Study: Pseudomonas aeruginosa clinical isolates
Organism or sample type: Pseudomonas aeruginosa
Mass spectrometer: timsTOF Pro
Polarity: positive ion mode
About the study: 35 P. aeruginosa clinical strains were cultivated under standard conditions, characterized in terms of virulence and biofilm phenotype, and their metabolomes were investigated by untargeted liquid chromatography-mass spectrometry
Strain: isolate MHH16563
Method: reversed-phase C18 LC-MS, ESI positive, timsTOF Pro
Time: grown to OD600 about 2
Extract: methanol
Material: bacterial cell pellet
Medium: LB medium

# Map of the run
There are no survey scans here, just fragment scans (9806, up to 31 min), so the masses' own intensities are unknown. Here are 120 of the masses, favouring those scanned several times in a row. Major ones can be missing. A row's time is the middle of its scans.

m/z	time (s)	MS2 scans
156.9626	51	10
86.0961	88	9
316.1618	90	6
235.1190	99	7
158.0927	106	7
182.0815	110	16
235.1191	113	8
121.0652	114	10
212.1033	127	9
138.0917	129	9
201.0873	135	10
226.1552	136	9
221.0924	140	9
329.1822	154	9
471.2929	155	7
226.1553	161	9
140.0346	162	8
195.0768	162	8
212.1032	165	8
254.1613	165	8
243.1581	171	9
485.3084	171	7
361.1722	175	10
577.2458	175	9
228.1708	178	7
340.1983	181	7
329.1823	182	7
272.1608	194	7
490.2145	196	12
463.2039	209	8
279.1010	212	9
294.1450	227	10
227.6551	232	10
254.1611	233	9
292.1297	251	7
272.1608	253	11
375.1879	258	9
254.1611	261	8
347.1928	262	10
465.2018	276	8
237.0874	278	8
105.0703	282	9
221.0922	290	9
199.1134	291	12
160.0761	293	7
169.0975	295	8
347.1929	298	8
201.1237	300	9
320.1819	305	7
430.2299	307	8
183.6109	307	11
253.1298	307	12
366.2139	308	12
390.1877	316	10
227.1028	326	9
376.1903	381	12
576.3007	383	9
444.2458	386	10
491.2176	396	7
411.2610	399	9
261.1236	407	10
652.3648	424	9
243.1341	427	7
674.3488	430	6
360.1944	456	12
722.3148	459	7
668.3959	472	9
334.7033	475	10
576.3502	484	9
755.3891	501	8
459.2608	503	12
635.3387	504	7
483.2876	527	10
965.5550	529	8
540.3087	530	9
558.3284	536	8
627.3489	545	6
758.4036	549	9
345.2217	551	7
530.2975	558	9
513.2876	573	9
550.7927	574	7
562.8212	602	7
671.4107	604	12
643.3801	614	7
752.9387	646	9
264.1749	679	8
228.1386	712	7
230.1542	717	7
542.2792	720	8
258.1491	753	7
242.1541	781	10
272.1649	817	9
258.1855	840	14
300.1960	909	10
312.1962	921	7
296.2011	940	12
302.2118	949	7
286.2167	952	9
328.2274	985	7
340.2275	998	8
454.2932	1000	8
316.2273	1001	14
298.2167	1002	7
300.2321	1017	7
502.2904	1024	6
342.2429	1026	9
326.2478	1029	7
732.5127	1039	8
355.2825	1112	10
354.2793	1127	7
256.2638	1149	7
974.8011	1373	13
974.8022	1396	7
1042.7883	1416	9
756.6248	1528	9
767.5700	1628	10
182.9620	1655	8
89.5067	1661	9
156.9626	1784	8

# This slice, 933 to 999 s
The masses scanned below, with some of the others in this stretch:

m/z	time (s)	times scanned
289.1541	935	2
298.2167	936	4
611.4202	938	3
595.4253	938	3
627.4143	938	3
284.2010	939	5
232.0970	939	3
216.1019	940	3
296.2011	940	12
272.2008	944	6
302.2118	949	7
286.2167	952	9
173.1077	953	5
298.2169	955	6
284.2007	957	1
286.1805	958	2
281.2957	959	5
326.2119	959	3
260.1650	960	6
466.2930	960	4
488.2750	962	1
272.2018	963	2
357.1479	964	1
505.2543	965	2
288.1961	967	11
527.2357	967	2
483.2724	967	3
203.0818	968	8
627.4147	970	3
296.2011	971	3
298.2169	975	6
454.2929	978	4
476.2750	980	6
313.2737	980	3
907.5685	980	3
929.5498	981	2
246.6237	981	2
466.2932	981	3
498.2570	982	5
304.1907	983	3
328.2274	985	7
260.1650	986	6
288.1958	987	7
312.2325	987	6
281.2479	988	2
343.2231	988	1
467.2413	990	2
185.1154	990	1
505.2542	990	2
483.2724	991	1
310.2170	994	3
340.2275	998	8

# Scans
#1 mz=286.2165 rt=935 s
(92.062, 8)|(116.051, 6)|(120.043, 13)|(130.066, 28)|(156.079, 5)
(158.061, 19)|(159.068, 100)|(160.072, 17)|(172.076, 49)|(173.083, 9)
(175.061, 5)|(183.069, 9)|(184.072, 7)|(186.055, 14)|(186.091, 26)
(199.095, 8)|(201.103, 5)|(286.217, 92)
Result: Tentatively 2-Decyl-1H-quinolin-4-one, CCCCCCCCCCc1cc(=O)c2ccccc2[nH]1 or a related isomer (C19H27NO, [M+H]+). Likely class: Quinolines and derivatives. This scan alone may not settle the call.

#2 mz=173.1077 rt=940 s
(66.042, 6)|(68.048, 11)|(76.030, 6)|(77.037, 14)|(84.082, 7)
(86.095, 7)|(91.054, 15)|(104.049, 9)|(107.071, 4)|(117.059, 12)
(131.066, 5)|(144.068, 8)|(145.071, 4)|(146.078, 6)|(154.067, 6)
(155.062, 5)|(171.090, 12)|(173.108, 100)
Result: Assigned ions: 104.049 C7H6N+, 91.054 C7H7+, 84.082 C5H10N+. Tentative composition C11H13N2+.

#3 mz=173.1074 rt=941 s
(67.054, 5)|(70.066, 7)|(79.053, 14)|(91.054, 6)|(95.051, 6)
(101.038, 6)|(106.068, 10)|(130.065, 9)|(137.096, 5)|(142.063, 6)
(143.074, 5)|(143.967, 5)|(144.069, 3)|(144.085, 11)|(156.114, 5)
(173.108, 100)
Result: Assigned product ions: 130.065 C9H8N+, 101.038 C8H5+, 91.054 C7H7+, 67.054 C5H7+. The ion is C11H13N2+.

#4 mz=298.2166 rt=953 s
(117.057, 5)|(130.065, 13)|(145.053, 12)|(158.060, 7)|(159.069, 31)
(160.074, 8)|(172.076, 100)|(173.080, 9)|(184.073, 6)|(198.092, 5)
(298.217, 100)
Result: Tentatively CCCCCCCCC=CCc1cc(=O)c2ccccc2[nH]1 or a related isomer (C20H27NO, [M+H]+). Likely class: Quinolines and derivatives.

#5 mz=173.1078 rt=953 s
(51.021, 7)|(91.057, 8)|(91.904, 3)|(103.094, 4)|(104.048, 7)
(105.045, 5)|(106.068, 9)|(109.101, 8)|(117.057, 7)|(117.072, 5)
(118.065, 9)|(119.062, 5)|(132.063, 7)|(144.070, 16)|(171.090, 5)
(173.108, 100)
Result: Neutral losses: C5H8 to 105.045. Tentative composition C11H13N2+.

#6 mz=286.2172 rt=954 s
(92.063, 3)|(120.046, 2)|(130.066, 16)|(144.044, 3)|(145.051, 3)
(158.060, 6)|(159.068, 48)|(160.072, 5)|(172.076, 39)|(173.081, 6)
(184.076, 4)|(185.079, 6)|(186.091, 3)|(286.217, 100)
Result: Tentatively 2-Decyl-1H-quinolin-4-one, CCCCCCCCCCc1cc(=O)c2ccccc2[nH]1 or a related isomer (C19H27NO, [M+H]+). Likely class: Quinolines and derivatives.

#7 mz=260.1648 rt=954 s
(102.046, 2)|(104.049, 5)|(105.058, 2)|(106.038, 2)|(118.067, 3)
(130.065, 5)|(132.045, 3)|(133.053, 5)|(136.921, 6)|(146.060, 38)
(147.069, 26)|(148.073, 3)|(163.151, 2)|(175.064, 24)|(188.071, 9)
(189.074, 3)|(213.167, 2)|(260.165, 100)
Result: Tentatively 2-heptyl-3-hydroxy-4(1H)-Quinolone, CCCCCCCc1nc2ccccc2c(O)c1O or a related isomer (C16H21NO2, [M+H]+). This scan alone may not settle the call.
Candidates for C16H21NO2 [M+H]+, with the chance of each:
- 0.39 2-heptyl-3-hydroxy-4(1H)-Quinolone, CCCCCCCc1nc2ccccc2c(O)c1O
- 0.61 other

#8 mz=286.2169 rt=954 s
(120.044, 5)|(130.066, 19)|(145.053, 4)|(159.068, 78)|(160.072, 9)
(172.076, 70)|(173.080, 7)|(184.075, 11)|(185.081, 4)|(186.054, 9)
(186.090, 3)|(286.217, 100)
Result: Ion C19H28NO+, likely [M+H]+ of C19H27NO; structure open. Likely class: Quinolines and derivatives. This scan alone may not settle the call.
Candidates for C19H27NO [M+H]+, with the chance of each:
- 0.12 2-Decyl-1H-quinolin-4-one, CCCCCCCCCCc1cc(=O)c2ccccc2[nH]1
- 0.88 other

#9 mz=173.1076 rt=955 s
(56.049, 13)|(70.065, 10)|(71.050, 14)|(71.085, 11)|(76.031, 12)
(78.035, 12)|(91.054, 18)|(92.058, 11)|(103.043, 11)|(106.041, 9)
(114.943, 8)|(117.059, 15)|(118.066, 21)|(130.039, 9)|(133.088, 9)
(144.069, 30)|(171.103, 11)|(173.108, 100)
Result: Tentative composition C11H13N2+.

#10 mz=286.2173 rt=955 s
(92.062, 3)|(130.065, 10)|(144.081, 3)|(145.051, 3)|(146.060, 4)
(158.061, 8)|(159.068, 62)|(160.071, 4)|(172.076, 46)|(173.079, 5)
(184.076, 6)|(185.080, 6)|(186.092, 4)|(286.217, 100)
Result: Assigned ions: 186.092 C12H12NO+, 172.076 C11H10NO+, 158.061 C10H8NO+, 130.065 C9H8N+. Tentatively 2-Decyl-1H-quinolin-4-one, CCCCCCCCCCc1cc(=O)c2ccccc2[nH]1 or a related isomer (C19H27NO, [M+H]+). Likely class: Quinolines and derivatives.

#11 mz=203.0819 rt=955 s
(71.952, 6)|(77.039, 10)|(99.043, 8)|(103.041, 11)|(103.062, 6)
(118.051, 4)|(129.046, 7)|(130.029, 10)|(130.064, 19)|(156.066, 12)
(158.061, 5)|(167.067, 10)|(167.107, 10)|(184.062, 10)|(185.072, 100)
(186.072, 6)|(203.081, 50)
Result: Neutral losses: H2O to 185.072. Likely Vasicinone, O=c1c2ccccc2nc2n1CCC2O (C11H10N2O2, [M+H]+). Likely class: Diazanaphthalenes. This scan alone may not settle the call.
Candidates for C11H10N2O2 [M+H]+, with the chance of each:
- 0.83 Vasicinone, O=c1c2ccccc2nc2n1CCC2O
- 0.17 other

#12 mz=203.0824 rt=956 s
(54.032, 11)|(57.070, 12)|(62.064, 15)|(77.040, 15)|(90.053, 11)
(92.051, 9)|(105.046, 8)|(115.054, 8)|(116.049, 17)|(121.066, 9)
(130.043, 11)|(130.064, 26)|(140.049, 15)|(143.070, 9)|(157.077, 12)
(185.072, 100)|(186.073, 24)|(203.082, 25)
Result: Neutral losses: H2O to 185.072, CH2O2 to 157.077. Ion C11H11N2O2+, likely [M+H]+ of C11H10N2O2; structure open.
Candidates for C11H10N2O2 [M+H]+, with the chance of each:
- 0.34 Vasicinone, O=c1c2ccccc2nc2n1CCC2O
- 0.03 3-(2-amino-1H-indol-3-yl)prop-2-enoic acid, Nc1[nH]c2ccccc2c1C=CC(=O)O
- 0.63 other

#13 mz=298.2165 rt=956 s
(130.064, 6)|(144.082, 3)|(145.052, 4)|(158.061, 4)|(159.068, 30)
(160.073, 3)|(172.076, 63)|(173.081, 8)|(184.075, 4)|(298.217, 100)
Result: Tentatively CCCCCCCCC=CCc1cc(=O)c2ccccc2[nH]1 or a related isomer (C20H27NO, [M+H]+). Likely class: Quinolines and derivatives.

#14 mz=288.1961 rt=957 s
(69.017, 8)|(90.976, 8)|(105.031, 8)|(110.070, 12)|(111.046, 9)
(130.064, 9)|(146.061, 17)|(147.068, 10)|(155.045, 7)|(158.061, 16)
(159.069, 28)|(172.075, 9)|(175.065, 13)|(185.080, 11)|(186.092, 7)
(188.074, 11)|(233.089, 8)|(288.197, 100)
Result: Fragments: 186.092 C12H12NO+, 172.075 C11H10NO+, 146.061 C9H8NO+. Tentative composition C18H26NO2+.

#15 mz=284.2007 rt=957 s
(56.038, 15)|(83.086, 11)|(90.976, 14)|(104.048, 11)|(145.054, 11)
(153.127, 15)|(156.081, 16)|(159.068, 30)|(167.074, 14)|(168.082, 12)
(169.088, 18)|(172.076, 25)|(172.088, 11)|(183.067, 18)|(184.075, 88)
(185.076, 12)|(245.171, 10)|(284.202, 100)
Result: Low-mass fragments fit 156.081 C11H10N+, 83.086 C6H11+. Ranked ion formulas (unconfirmed): C19H26NO+ 0.67. If right, neutral C19H25NO, [M+H]+.

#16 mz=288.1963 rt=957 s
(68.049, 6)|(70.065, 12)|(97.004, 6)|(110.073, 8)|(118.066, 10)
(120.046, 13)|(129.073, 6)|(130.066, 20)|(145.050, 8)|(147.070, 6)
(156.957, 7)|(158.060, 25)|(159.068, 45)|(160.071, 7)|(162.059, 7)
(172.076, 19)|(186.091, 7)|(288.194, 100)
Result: Low-mass fragments fit 130.066 C9H8N+, 70.065 C4H8N+. Often a marker: 130.066 (indole methylene), 70.065 (proline immonium); isomers are possible. Ranked ion formulas (unconfirmed): C18H26NO2+ 0.74. If right, neutral C18H25NO2, [M+H]+.

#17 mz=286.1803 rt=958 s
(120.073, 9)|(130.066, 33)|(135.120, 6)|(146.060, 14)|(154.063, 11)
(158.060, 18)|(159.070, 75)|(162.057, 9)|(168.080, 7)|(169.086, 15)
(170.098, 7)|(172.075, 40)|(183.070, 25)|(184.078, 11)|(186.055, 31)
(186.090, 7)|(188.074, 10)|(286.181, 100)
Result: Ion C18H24NO2+, likely [M+H]+ of C18H23NO2; structure open.

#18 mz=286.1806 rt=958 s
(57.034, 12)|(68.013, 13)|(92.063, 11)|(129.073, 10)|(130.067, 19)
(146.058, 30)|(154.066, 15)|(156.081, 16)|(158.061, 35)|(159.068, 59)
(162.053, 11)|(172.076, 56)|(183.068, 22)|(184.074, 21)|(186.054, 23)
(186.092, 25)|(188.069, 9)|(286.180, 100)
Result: Low-mass fragments fit 156.081 C11H10N+, 57.034 C3H5O+. Ranked ion formulas (unconfirmed): C18H24NO2+ 0.91. If right, neutral C18H23NO2, [M+H]+.

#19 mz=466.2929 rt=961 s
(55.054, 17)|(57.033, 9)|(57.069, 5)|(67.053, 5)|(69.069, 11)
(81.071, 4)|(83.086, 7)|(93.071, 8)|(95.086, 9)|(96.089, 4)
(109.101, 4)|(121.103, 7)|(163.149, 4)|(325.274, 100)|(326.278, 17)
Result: Assigned ions: 325.274 C20H37O3+, 69.069 C5H9+, 55.054 C4H7+. Fragments are those of a lysophosphatidylethanolamine. Mass fits LPE 17:1, C22H44NO7P, as [M+H]+. Double-bond position and branching are not determined.

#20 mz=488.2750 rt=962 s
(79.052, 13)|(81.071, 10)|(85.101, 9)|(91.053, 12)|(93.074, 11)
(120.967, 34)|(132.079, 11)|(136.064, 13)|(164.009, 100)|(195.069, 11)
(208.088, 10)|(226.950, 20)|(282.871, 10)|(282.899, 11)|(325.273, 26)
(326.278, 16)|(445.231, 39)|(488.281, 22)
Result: Elutes with scan 19, and together they fit one molecule, C22H44NO7P, as [M+H]+ there and [M+Na]+ here. Assigned product ions: 325.273 C20H37O3+, 164.009 C2H8NNaO4P+, 132.079 C7H11NNa+, 81.071 C6H9+. A weak lead: LPE 17:1, C22H44NO7P, [M+Na]+.

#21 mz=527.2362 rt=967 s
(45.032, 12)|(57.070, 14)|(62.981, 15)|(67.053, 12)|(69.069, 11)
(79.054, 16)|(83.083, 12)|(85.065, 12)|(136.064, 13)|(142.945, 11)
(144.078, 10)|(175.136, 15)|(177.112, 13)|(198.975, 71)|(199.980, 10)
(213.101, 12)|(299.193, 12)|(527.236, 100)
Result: Low-mass fragments fit 85.065 C5H9O+, 79.054 C6H7+, 57.070 C4H9+.

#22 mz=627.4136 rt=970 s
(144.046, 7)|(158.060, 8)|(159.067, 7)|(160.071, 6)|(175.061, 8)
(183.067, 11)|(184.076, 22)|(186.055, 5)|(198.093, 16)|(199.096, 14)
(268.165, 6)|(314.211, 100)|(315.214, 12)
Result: Tentative composition C40H55N2O4+.

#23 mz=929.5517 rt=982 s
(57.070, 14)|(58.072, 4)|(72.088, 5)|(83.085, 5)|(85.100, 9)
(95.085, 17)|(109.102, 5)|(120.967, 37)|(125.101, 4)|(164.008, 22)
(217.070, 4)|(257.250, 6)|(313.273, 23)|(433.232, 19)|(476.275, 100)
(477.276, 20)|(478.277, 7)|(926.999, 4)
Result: Low-mass fragments fit 109.102 C8H13+, 95.085 C7H11+, 57.070 C4H9+.

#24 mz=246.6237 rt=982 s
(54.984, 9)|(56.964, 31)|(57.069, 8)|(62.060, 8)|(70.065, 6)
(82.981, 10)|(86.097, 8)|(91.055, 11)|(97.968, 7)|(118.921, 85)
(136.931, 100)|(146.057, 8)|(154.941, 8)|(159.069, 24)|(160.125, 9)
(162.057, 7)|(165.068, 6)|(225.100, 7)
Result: No annotation.

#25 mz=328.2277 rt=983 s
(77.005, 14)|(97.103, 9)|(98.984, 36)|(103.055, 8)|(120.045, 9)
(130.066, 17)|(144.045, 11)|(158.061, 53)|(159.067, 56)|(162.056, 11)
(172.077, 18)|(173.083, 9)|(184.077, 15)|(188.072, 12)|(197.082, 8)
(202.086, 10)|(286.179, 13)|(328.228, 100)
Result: The ion is C21H30NO2+. This scan alone may not settle the call.

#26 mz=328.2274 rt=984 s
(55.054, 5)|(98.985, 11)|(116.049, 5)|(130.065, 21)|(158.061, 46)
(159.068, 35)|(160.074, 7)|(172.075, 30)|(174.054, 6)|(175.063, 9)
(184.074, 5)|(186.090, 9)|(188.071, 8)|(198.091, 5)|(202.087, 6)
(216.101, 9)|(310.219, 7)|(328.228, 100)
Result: Fragment formulas: 216.101 C13H14NO2+, 172.075 C11H10NO+, 158.061 C10H8NO+, 130.065 C9H8N+. Ion C21H30NO2+, likely [M+H]+ of C21H29NO2; structure open. Likely class: Quinolines and derivatives.
Candidates for C21H29NO2 [M+H]+, with the chance of each:
- 0.06 CCCCCCCCCCC=Cc1cc(=O)c2ccccc2n1O (in silico)
- 0.05 1-hydroxy-3-methyl-2-[(E)-undec-2-enyl]quinolin-4-one, CCCCCCCCC=CCc1c(C)c(=O)c2ccccc2n1O
- 0.89 other

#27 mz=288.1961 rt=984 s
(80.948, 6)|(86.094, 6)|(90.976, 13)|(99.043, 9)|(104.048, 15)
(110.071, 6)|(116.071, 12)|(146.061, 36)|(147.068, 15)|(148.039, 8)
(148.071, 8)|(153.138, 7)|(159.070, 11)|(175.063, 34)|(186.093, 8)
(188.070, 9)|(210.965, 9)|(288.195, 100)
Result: The ion is C18H26NO2+.

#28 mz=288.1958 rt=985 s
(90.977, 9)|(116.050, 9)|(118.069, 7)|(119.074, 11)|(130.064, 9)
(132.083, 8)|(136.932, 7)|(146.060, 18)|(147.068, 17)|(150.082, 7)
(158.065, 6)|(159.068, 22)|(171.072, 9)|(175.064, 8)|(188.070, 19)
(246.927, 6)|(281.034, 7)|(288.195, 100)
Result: The ion is C18H26NO2+.

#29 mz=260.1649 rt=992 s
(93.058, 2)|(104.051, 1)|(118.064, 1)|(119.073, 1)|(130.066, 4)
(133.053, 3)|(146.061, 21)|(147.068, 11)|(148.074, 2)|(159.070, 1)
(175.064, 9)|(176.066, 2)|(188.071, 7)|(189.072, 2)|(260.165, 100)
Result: Peaks explained: 188.071 C11H10NO2+, 146.061 C9H8NO+, 130.066 C9H8N+. Likely 2-heptyl-3-hydroxy-4(1H)-Quinolone, CCCCCCCc1nc2ccccc2c(O)c1O (C16H21NO2, [M+H]+). Likely class: Quinolines and derivatives.
Candidates for C16H21NO2 [M+H]+, with the chance of each:
- 0.70 2-heptyl-3-hydroxy-4(1H)-Quinolone, CCCCCCCc1nc2ccccc2c(O)c1O
- 0.30 other

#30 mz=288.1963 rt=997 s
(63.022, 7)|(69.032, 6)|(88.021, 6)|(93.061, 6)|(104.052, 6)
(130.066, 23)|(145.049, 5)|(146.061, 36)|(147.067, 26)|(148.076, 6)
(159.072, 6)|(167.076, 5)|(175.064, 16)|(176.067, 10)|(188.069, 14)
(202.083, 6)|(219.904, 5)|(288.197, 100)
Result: The ion is C18H26NO2+.

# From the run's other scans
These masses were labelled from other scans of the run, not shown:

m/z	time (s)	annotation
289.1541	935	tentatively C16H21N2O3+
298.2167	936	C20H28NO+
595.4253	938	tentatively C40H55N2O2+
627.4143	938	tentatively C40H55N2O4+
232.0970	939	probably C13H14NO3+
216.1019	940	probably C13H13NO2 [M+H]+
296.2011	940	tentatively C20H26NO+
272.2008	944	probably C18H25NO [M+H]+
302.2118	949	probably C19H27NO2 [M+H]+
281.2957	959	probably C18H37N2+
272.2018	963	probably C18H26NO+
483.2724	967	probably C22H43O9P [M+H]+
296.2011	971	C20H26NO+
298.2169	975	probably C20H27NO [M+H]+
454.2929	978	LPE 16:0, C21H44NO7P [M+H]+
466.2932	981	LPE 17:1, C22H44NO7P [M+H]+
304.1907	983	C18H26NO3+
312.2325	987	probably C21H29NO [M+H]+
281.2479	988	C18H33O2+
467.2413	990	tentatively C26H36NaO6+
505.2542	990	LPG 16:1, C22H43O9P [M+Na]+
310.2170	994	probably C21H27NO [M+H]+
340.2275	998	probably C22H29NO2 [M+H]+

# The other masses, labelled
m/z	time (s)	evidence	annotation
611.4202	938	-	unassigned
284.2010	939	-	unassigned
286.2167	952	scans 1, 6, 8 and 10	tentatively 2-Decyl-1H-quinolin-4-one or an isomer, C19H27NO [M+H]+
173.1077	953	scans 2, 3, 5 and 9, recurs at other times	tentatively C11H13N2+ (perhaps background, or a peak's tail)
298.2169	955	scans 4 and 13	tentatively CCCCCCCCC=CCc1cc(=O)c2ccccc2[nH]1 or an isomer, C20H27NO [M+H]+
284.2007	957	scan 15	unassigned
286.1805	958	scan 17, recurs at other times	probably C18H23NO2 [M+H]+ (perhaps background, or a peak's tail)
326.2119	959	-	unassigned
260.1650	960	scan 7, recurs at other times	tentatively 2-heptyl-3-hydroxy-4(1H)-Quinolone or an isomer, C16H21NO2 [M+H]+ (perhaps background, or a peak's tail)
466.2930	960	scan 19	LPE 17:1, C22H44NO7P [M+H]+
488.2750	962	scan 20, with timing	probably [M+Na]+ of the molecule that gives 466.2930 (LPE 17:1)
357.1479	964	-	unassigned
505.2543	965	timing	probably [M+Na]+ of the molecule that gives 483.2724 (C22H43O9P)
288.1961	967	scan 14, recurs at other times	tentatively C18H26NO2+ (perhaps background, or a peak's tail)
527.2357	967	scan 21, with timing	probably [M+2Na-H]+ of the molecule that gives 483.2724 (C22H43O9P)
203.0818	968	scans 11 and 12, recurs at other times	likely Vasicinone, C11H10N2O2 [M+H]+ (perhaps background, or a peak's tail)
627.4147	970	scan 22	tentatively C40H55N2O4+
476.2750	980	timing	probably [M+Na]+ of the molecule that gives 454.2929 (LPE 16:0)
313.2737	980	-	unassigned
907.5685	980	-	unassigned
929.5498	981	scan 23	unassigned
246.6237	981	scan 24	unassigned
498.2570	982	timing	probably [M+2Na-H]+ of the molecule that gives 454.2929 (LPE 16:0)
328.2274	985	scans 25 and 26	probably C21H29NO2 [M+H]+
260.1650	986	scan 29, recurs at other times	likely 2-heptyl-3-hydroxy-4(1H)-Quinolone, C16H21NO2 [M+H]+ (perhaps background, or a peak's tail)
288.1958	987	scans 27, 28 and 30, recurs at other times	probably C18H26NO2+ (perhaps background, or a peak's tail)
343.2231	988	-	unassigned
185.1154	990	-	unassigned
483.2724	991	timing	probably [M+H]+ of the molecule that gives 505.2542 (LPG 16:1)

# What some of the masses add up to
- At 960 s, 2 masses probably come from one molecule, LPE 17:1 (C22H44NO7P): 466.2930 [M+H]+ and 488.2750 [M+Na]+.
- At 967 s, 3 masses probably come from one molecule, C22H43O9P: 483.2724 [M+H]+, 505.2543 [M+Na]+ and 527.2357 [M+2Na-H]+.
- At 978 s, 3 masses probably come from one molecule, LPE 16:0 (C21H44NO7P): 454.2929 [M+H]+, 476.2750 [M+Na]+ and 498.2570 [M+2Na-H]+.
- At 990 s, 2 masses probably come from one molecule, LPG 16:1 (C22H43O9P): 505.2542 [M+Na]+ and 483.2724 [M+H]+.